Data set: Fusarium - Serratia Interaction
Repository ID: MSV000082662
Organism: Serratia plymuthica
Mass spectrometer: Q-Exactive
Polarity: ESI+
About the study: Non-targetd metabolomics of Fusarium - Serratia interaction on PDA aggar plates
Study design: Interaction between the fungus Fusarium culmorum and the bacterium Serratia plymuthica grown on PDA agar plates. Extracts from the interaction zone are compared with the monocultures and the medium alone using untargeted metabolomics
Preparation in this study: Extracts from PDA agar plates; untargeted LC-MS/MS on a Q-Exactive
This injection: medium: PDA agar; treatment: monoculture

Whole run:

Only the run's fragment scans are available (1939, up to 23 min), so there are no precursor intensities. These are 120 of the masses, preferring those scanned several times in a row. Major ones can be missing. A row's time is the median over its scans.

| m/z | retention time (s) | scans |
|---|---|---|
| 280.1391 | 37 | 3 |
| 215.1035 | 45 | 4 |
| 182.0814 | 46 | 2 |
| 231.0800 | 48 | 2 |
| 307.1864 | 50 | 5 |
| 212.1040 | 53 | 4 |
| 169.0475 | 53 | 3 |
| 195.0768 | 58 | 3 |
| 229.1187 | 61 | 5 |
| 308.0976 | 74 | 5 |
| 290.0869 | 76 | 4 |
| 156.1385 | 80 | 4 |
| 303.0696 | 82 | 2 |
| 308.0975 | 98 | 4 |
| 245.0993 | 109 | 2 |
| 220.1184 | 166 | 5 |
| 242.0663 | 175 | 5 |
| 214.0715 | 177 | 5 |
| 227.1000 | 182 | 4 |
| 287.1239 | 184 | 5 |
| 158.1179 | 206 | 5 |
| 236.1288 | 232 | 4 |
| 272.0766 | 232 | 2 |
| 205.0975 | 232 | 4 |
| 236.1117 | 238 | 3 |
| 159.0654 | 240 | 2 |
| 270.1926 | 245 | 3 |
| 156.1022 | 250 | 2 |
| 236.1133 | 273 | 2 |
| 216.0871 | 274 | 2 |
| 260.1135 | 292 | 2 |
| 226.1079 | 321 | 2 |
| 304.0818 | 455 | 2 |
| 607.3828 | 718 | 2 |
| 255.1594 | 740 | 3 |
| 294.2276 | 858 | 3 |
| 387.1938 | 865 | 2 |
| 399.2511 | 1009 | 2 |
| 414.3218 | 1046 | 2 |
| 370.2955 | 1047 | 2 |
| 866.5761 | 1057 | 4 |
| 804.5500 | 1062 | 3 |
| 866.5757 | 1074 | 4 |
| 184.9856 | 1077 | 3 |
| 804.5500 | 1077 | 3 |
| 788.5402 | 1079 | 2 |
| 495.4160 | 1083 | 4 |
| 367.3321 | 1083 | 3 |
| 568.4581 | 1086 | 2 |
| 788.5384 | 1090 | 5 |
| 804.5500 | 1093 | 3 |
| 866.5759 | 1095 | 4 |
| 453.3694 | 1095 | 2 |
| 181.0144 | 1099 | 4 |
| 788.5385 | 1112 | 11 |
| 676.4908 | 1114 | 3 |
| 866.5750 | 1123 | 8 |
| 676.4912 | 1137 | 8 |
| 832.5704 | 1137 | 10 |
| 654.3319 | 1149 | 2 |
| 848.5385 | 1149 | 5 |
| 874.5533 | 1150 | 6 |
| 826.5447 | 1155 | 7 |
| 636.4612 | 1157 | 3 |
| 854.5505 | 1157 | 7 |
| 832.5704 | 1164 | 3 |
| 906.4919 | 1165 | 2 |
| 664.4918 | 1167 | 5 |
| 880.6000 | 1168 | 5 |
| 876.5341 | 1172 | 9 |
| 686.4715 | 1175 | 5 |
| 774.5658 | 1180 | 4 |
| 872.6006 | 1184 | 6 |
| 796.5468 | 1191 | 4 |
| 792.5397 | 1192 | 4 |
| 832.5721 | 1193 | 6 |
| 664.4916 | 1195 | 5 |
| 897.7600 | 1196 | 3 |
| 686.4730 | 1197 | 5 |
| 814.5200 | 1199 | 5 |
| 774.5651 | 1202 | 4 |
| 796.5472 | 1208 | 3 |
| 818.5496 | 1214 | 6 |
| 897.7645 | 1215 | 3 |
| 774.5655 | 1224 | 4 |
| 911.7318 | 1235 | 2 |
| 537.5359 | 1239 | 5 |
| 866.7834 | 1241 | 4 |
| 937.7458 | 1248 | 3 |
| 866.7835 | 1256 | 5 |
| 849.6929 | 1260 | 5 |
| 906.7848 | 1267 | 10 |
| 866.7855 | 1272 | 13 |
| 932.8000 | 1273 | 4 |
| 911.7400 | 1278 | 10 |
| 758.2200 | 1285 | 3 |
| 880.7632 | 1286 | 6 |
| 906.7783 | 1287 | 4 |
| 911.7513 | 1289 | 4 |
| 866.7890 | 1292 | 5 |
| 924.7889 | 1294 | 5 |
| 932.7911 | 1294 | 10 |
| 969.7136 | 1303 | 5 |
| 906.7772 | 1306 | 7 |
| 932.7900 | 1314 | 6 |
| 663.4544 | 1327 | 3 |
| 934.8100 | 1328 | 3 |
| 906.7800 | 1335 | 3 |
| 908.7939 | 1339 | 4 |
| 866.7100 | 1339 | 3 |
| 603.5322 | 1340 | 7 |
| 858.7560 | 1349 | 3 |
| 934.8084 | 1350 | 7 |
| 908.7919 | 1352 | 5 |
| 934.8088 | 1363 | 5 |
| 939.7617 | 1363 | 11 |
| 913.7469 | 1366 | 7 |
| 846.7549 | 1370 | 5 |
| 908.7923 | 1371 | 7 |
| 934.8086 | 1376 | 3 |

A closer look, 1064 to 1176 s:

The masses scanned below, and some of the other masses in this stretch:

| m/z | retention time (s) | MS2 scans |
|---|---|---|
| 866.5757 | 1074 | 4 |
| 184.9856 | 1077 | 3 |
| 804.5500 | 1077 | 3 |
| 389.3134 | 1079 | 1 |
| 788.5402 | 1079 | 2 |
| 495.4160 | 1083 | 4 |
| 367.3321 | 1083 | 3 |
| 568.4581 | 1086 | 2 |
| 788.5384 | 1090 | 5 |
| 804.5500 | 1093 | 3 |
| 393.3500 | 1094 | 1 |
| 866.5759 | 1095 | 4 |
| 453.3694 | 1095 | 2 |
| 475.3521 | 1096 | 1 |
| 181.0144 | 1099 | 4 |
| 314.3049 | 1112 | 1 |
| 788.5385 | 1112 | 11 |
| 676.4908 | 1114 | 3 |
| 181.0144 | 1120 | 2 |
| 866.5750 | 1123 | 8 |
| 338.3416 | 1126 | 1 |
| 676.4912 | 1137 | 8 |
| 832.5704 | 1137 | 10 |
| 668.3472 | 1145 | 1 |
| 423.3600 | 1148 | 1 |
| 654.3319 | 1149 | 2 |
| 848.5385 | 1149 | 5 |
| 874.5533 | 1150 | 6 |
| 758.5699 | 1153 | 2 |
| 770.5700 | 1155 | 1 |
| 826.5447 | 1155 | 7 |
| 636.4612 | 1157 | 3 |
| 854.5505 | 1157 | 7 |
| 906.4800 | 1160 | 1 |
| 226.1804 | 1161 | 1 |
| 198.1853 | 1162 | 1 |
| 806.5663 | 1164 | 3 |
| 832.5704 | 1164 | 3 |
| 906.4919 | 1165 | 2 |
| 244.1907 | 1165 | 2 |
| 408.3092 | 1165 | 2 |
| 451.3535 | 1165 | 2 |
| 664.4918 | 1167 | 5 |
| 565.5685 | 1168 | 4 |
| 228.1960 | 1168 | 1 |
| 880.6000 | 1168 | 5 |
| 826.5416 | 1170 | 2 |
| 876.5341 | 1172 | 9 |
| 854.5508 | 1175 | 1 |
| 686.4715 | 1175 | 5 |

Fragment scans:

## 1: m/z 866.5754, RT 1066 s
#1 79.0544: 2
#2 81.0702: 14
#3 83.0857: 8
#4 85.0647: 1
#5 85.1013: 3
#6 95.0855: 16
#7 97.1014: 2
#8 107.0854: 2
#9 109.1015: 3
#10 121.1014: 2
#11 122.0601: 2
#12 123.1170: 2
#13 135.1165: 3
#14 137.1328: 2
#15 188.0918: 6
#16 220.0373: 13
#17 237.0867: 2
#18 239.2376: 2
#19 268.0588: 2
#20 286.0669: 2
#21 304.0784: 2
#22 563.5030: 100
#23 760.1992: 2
C44H85NO13P+; most likely C44H84NO13P as [M+H]+. No structure assigned. Class: Glycerophospholipids.
Fragment ions:
- 81.0702 = C6H9+
- 83.0857 = C6H11+
- 95.0855 = C7H11+
- 188.0918 = C8H14NO4+
- 220.0373 = C7H11NO5P+
- 563.5030 = C36H67O4+

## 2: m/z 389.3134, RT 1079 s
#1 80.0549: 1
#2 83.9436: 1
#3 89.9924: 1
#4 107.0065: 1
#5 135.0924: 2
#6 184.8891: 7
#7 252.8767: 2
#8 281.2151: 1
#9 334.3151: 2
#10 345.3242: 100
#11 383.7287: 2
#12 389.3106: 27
Composition C22H42N2NaO2+; not identified further. Another ion of the same compound would help confirm this.
Fragment ions:
- 345.3242 = C21H42N2Na+ loss of CO2
- 389.3106 = C22H42N2NaO2+ (precursor)

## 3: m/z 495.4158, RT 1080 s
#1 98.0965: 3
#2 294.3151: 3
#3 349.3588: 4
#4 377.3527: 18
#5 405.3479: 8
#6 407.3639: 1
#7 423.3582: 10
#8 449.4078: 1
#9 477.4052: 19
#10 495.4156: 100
Composition C29H55N2O4+; not identified further.
Fragment ions:
- 98.0965 = C6H12N+
- 294.3151 = C20H40N+
- 349.3588 = C23H45N2+
- 377.3527 = C24H45N2O+
- 405.3479 = C25H45N2O2+ loss of C4H10O2
- 407.3639 = C25H47N2O2+ loss of C4H8O2
- 423.3582 = C25H47N2O3+ loss of C4H8O
- 477.4052 = C29H53N2O3+ loss of H2O
- 495.4156 = C29H55N2O4+ (precursor)

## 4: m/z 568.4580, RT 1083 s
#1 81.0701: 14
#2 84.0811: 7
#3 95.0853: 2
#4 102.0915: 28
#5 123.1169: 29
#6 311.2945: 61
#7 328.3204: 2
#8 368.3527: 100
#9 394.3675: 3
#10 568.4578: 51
Composition C33H62NO6+; not identified further. Class: Fatty Acyls.
Fragment ions:
- 81.0701 = C6H9+
- 84.0811 = C5H10N+
- 102.0915 = C5H12NO+
- 123.1169 = C9H15+
- 311.2945 = C20H39O2+
- 368.3527 = C23H46NO2+
- 568.4578 = C33H62NO6+ (precursor)

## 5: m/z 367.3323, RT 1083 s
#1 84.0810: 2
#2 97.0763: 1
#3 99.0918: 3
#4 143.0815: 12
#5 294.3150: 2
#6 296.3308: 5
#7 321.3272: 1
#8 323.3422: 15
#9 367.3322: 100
Composition C22H43N2O2+; not identified further.
Fragment ions:
- 84.0810 = C5H10N+
- 97.0763 = C5H9N2+
- 99.0918 = C5H11N2+
- 143.0815 = C6H11N2O2+
- 294.3150 = C20H40N+ loss of C2H3NO2
- 296.3308 = C20H42N+ loss of C2HNO2
- 321.3272 = C21H41N2+ loss of CH2O2
- 323.3422 = C21H43N2+ loss of CO2
- 367.3322 = C22H43N2O2+ (precursor)

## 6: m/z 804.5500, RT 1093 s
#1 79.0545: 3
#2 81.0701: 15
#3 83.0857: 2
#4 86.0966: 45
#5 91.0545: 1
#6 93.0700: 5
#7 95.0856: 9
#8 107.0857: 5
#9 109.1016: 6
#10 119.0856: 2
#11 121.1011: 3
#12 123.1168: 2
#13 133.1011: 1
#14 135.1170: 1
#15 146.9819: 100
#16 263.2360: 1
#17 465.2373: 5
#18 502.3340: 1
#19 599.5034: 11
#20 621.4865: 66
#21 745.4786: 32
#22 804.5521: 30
A weak lead: PC 36:4, C44H80NO8P, [M+Na]+.
Fragment ions:
- 81.0701 = C6H9+
- 86.0966 = C5H12N+
- 93.0700 = C7H9+
- 95.0856 = C7H11+
- 107.0857 = C8H11+
- 109.1016 = C8H13+
- 146.9819 = C2H5NaO4P+
- 465.2373 = C23H39NaO6P+
- 745.4786 = C41H71NaO8P+ loss of C3H9N
- 804.5521 = C44H80NNaO8P+ (precursor)

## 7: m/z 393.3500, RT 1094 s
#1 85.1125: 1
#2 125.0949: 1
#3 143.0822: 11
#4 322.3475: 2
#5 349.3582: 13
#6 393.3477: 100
Best ion formula, uncertain: C24H45N2O2+.
Fragment ions:
- 143.0822 = C6H11N2O2+
- 322.3475 = C22H44N+ loss of C2HNO2
- 349.3582 = C23H45N2+ loss of CO2
- 393.3477 = C24H45N2O2+ (precursor)

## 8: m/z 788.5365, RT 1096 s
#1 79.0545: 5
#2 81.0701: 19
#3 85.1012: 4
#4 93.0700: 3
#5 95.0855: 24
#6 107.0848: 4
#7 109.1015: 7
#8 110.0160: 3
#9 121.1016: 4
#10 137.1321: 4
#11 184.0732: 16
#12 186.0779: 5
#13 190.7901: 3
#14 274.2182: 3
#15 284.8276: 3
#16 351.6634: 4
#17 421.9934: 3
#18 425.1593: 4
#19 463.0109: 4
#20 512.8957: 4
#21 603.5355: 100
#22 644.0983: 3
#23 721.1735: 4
Fragments with one fitting formula: 109.1015 C8H13+, 95.0855 C7H11+, 81.0701 C6H9+, 79.0545 C6H7+. Formula: undetermined. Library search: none.

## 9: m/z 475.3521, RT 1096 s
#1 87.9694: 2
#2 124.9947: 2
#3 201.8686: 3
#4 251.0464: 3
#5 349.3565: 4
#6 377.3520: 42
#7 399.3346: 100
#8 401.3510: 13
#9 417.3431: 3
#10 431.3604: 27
C26H48N2NaO4+; most likely C26H48N2O4 as [M+Na]+. No structure assigned.
Fragment ions:
- 399.3346 = C24H44N2NaO+ loss of C2H4O3
- 401.3510 = C24H46N2NaO+ loss of C2H2O3
- 431.3604 = C25H48N2NaO2+ loss of CO2

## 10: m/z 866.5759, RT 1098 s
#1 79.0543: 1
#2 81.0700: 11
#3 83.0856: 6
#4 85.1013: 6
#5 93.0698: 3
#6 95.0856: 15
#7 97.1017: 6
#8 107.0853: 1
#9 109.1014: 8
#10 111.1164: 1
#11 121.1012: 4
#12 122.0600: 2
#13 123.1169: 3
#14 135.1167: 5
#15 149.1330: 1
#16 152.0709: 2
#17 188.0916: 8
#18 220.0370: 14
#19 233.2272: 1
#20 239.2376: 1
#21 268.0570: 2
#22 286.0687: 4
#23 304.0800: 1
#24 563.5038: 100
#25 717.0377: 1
C44H85NO13P+; most likely C44H84NO13P as [M+H]+. No structure assigned.
Fragment ions:
- 81.0700 = C6H9+
- 83.0856 = C6H11+
- 85.1013 = C6H13+
- 95.0856 = C7H11+
- 97.1017 = C7H13+
- 109.1014 = C8H13+
- 135.1167 = C10H15+
- 188.0916 = C8H14NO4+
- 220.0370 = C7H11NO5P+
- 563.5038 = C36H67O4+

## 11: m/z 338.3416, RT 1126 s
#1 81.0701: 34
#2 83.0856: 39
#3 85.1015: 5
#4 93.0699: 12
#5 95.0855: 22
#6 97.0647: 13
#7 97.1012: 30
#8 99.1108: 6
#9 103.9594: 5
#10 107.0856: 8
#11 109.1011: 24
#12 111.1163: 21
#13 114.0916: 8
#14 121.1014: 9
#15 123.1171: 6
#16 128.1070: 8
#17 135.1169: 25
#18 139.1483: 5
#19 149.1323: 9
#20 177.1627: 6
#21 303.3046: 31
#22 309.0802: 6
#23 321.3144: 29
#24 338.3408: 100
C22H44NO+; most likely C22H43NO as [M+H]+. No structure assigned. Class: Fatty Acyls.
Fragment ions:
- 81.0701 = C6H9+
- 83.0856 = C6H11+
- 85.1015 = C6H13+
- 93.0699 = C7H9+
- 95.0855 = C7H11+
- 97.0647 = C6H9O+
- 97.1012 = C7H13+
- 107.0856 = C8H11+
- 109.1011 = C8H13+
- 111.1163 = C8H15+
- 114.0916 = C6H12NO+
- 121.1014 = C9H13+
- 123.1171 = C9H15+
- 128.1070 = C7H14NO+
- 135.1169 = C10H15+
- 139.1483 = C10H19+
- 149.1323 = C11H17+
- 303.3046 = C22H39+ loss of H2O + NH3
- 321.3144 = C22H41O+ loss of NH3
- 338.3408 = C22H44NO+ (precursor)

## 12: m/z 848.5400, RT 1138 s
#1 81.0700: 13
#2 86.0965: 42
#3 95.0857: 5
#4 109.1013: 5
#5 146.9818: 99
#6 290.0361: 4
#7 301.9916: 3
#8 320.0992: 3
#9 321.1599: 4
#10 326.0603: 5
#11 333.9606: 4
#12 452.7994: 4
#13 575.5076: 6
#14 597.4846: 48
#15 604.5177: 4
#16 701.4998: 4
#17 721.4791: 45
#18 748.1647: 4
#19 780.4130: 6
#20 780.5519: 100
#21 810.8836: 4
Fragments with one fitting formula: 86.0965 C5H12N+, 81.0700 C6H9+. Possible markers: 86.0965 (leucine or isoleucine immonium). Formula: undetermined. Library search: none.

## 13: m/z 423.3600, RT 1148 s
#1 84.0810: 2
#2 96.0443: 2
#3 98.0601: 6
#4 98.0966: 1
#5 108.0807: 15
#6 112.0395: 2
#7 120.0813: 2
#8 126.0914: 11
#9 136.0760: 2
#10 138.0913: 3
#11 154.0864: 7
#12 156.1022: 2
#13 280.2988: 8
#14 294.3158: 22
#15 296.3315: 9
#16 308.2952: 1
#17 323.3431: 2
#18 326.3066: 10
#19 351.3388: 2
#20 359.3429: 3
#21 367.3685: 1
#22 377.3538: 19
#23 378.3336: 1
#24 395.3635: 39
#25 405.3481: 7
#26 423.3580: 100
Losses from the precursor: H2O to 405.3481, CH2O2 to 377.3538, C5H7NO3 to 294.3158. Candidate ion formulas, none certain: C25H47N2O3+, score 0.89. If right, neutral C25H46N2O3, [M+H]+. Under C25H47N2O3+: fragments: 405.3481 C25H45N2O2+, 395.3635 C24H47N2O2+, 377.3538 C24H45N2O+, 359.3429 C24H43N2+, 351.3388 C22H43N2O+, 326.3066 C20H40NO2+, 323.3431 C21H43N2+, 296.3315 C20H42N+, 294.3158 C20H40N+, 280.2988 C19H38N+, 156.1022 C8H14NO2+, 154.0864 C8H12NO2+, 138.0913 C8H12NO+, 136.0760 C8H10NO+, 126.0914 C7H12NO+, 120.0813 C8H10N+, 112.0395 C5H6NO2+, 108.0807 C7H10N+, 98.0601 C5H8NO+, 84.0810 C5H10N+. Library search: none.

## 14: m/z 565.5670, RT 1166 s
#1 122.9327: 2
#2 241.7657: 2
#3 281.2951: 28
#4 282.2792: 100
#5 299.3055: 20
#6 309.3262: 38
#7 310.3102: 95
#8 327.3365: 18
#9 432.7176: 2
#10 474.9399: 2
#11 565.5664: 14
[M+H]+ of C36H72N2O2; a weak lead is N-[2-(hexadecanoylamino)ethyl]octadecanamide, CCCCCCCCCCCCCCCCCC(=O)NCCNC(=O)CCCCCCCCCCCCCCC or something close to it.
Fragment ions:
- 281.2951 = C18H37N2+
- 282.2792 = C18H36NO+
- 299.3055 = C18H39N2O+
- 309.3262 = C20H41N2+
- 310.3102 = C20H40NO+
- 327.3365 = C20H43N2O+
- 565.5664 = C36H73N2O2+ (precursor)

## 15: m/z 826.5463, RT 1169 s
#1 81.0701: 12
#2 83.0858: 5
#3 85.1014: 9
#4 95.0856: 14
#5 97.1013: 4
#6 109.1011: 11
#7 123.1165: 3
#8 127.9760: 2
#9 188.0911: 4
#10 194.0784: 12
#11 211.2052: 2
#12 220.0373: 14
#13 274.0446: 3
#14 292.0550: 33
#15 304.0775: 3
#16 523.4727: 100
[M+NH4]+ of C41H77O13P; a weak lead is CCCCCCCCCCCCCC(=O)OCC(COP(=O)(O)OCC(COC(=O)CCO)OC(=O)CCC)OC(=O)CCCCCCCCCCCCC or something close to it.
Fragment ions:
- 81.0701 = C6H9+
- 83.0858 = C6H11+
- 85.1014 = C6H13+
- 95.0856 = C7H11+
- 97.1013 = C7H13+
- 109.1011 = C8H13+
- 220.0373 = C7H11NO5P+
- 523.4727 = C33H63O4+

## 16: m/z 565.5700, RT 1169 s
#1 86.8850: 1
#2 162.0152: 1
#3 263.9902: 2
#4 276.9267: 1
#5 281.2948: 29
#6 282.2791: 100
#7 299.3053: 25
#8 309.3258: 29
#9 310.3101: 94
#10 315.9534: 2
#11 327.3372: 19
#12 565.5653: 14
[M+H]+ of C36H72N2O2; a weak lead is N-[2-(hexadecanoylamino)ethyl]octadecanamide, CCCCCCCCCCCCCCCCCC(=O)NCCNC(=O)CCCCCCCCCCCCCCC or something close to it. Class: Fatty Acyls.
Fragment ions:
- 281.2948 = C18H37N2+
- 282.2791 = C18H36NO+
- 299.3053 = C18H39N2O+
- 309.3258 = C20H41N2+
- 310.3101 = C20H40NO+
- 327.3372 = C20H43N2O+
- 565.5653 = C36H73N2O2+ (precursor)

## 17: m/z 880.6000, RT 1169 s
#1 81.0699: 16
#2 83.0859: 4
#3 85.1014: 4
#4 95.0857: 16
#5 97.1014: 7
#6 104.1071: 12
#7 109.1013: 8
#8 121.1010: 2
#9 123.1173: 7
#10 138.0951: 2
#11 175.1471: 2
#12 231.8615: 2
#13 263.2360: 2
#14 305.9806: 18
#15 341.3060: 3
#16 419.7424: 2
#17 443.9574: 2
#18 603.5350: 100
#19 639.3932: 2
Best ion formula, uncertain: C47H88NNaO10P+. Another ion of the same compound would help confirm this.
Fragment ions:
- 81.0699 = C6H9+
- 83.0859 = C6H11+
- 95.0857 = C7H11+
- 97.1014 = C7H13+
- 104.1071 = C5H14NO+
- 109.1013 = C8H13+
- 123.1173 = C9H15+

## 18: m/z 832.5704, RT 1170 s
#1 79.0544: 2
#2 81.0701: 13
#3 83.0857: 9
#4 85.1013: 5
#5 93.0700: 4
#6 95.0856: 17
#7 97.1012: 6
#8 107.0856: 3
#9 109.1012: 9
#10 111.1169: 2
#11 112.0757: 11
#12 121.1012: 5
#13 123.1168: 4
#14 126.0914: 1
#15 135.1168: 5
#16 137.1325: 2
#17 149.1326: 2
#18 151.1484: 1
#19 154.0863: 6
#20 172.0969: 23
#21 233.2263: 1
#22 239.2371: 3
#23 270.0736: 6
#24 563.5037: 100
Best ion formula, uncertain: C44H83NO11P+.
Fragment ions:
- 81.0701 = C6H9+
- 83.0857 = C6H11+
- 85.1013 = C6H13+
- 95.0856 = C7H11+
- 97.1012 = C7H13+
- 109.1012 = C8H13+
- 112.0757 = C6H10NO+
- 121.1012 = C9H13+
- 135.1168 = C10H15+
- 154.0863 = C8H12NO2+
- 172.0969 = C8H14NO3+
- 270.0736 = C8H17NO7P+
- 563.5037 = C36H67O4+

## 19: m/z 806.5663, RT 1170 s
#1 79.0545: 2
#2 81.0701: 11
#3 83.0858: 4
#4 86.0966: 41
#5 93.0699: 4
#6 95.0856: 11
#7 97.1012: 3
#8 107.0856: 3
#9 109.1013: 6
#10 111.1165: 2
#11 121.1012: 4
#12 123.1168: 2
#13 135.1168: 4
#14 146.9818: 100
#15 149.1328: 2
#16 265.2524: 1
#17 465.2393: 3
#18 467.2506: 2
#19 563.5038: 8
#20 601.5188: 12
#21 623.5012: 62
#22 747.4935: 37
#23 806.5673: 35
C44H82NNaO8P+; most likely C44H82NO8P as [M+Na]+. No structure assigned. Class: Glycerophospholipids.
Fragment ions:
- 81.0701 = C6H9+
- 83.0858 = C6H11+
- 86.0966 = C5H12N+
- 95.0856 = C7H11+
- 109.1013 = C8H13+
- 146.9818 = C2H5NaO4P+
- 747.4935 = C41H73NaO8P+ loss of C3H9N
- 806.5673 = C44H82NNaO8P+ (precursor)

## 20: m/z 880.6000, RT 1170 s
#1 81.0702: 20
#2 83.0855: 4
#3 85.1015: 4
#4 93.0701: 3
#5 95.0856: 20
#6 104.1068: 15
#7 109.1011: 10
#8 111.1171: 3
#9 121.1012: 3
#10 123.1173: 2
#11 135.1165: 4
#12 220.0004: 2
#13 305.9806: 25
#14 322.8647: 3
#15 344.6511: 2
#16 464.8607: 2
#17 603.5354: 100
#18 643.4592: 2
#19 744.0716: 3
Best ion formula, uncertain: C47H88NNaO10P+. Another ion of the same compound would help confirm this.
Fragment ions:
- 81.0702 = C6H9+
- 95.0856 = C7H11+
- 104.1068 = C5H14NO+
- 109.1011 = C8H13+

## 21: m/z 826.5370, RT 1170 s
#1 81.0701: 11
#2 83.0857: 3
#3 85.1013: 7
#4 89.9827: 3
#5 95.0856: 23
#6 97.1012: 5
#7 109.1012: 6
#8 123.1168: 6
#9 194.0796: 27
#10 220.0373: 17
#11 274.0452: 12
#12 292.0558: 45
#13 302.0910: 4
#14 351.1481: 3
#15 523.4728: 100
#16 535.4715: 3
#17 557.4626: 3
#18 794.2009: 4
Fragments with one fitting formula: 123.1168 C9H15+, 109.1012 C8H13+, 95.0856 C7H11+, 85.1013 C6H13+, 81.0701 C6H9+. Formula: undetermined. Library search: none.

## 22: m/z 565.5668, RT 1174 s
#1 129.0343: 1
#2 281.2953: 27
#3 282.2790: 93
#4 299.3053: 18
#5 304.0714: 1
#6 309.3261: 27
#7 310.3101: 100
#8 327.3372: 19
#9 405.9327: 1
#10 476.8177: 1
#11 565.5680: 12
[M+H]+ of C36H72N2O2; a weak lead is N-[2-(hexadecanoylamino)ethyl]octadecanamide, CCCCCCCCCCCCCCCCCC(=O)NCCNC(=O)CCCCCCCCCCCCCCC or something close to it. Class: Fatty Acyls.
Fragment ions:
- 281.2953 = C18H37N2+
- 282.2790 = C18H36NO+
- 299.3053 = C18H39N2O+
- 309.3261 = C20H41N2+
- 310.3101 = C20H40NO+
- 327.3372 = C20H43N2O+
- 565.5680 = C36H73N2O2+ (precursor)

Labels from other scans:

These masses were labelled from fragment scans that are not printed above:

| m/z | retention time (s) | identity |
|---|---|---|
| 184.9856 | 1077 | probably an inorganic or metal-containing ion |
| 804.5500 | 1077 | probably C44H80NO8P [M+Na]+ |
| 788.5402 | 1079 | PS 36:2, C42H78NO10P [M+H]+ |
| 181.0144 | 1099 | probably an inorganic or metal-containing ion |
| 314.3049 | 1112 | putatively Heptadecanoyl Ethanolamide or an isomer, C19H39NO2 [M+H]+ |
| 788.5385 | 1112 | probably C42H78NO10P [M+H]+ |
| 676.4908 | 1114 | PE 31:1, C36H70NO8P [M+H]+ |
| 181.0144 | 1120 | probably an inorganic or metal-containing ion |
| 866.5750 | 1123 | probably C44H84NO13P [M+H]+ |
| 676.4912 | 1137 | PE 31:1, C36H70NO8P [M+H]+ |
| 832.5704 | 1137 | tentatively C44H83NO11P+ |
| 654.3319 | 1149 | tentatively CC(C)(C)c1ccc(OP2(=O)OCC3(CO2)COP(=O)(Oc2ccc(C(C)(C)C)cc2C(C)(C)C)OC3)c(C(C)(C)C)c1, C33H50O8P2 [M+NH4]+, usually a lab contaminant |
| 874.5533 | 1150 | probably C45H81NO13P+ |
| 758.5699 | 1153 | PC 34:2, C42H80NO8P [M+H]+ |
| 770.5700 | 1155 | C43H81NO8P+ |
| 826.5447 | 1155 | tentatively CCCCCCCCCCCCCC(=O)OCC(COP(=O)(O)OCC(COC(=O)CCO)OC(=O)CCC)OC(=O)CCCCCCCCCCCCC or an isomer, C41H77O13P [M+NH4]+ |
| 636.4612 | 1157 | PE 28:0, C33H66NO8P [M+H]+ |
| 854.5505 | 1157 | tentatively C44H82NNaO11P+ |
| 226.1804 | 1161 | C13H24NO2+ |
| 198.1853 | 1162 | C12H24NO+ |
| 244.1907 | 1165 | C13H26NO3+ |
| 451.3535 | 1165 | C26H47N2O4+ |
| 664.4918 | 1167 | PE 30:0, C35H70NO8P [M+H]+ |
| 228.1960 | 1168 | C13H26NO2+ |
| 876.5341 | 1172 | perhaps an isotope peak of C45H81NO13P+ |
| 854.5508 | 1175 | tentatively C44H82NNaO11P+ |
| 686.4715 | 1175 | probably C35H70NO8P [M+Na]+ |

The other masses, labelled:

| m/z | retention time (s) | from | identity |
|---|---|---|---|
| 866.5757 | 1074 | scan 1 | probably C44H84NO13P [M+H]+ |
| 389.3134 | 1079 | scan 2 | probably C22H42N2NaO2+ |
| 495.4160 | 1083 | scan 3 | C29H55N2O4+ |
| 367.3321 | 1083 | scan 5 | C22H43N2O2+ |
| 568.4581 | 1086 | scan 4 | C33H62NO6+ |
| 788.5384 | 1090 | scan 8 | not assigned |
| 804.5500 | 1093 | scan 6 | tentatively PC 36:4, C44H80NO8P [M+Na]+ |
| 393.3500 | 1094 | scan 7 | tentatively C24H45N2O2+ |
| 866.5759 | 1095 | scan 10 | probably C44H84NO13P [M+H]+ |
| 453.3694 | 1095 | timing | probably [M+H]+ of the molecule that gives 475.3521 (C26H48N2O4) |
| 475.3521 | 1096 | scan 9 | probably C26H48N2O4 [M+Na]+ |
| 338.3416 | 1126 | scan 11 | probably C22H43NO [M+H]+ |
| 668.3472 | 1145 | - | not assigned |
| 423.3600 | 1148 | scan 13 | not assigned |
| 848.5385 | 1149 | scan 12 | not assigned |
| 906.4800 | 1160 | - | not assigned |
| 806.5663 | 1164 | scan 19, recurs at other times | probably C44H82NO8P [M+Na]+ (perhaps background, or a peak's tail) |
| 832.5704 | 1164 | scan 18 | tentatively C44H83NO11P+ |
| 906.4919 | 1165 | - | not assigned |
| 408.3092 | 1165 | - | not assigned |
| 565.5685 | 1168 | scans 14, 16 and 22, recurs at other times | tentatively N-[2-(hexadecanoylamino)ethyl]octadecanamide or an isomer, C36H72N2O2 [M+H]+, usually a lab contaminant (perhaps background, or a peak's tail) |
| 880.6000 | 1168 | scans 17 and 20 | tentatively C47H88NNaO10P+ |
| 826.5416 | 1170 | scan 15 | tentatively CCCCCCCCCCCCCC(=O)OCC(COP(=O)(O)OCC(COC(=O)CCO)OC(=O)CCC)OC(=O)CCCCCCCCCCCCC or an isomer, C41H77O13P [M+NH4]+ |

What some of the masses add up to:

- At 1096 s, 2 masses probably come from one molecule, C26H48N2O4: 475.3521 [M+Na]+ and 453.3694 [M+H]+.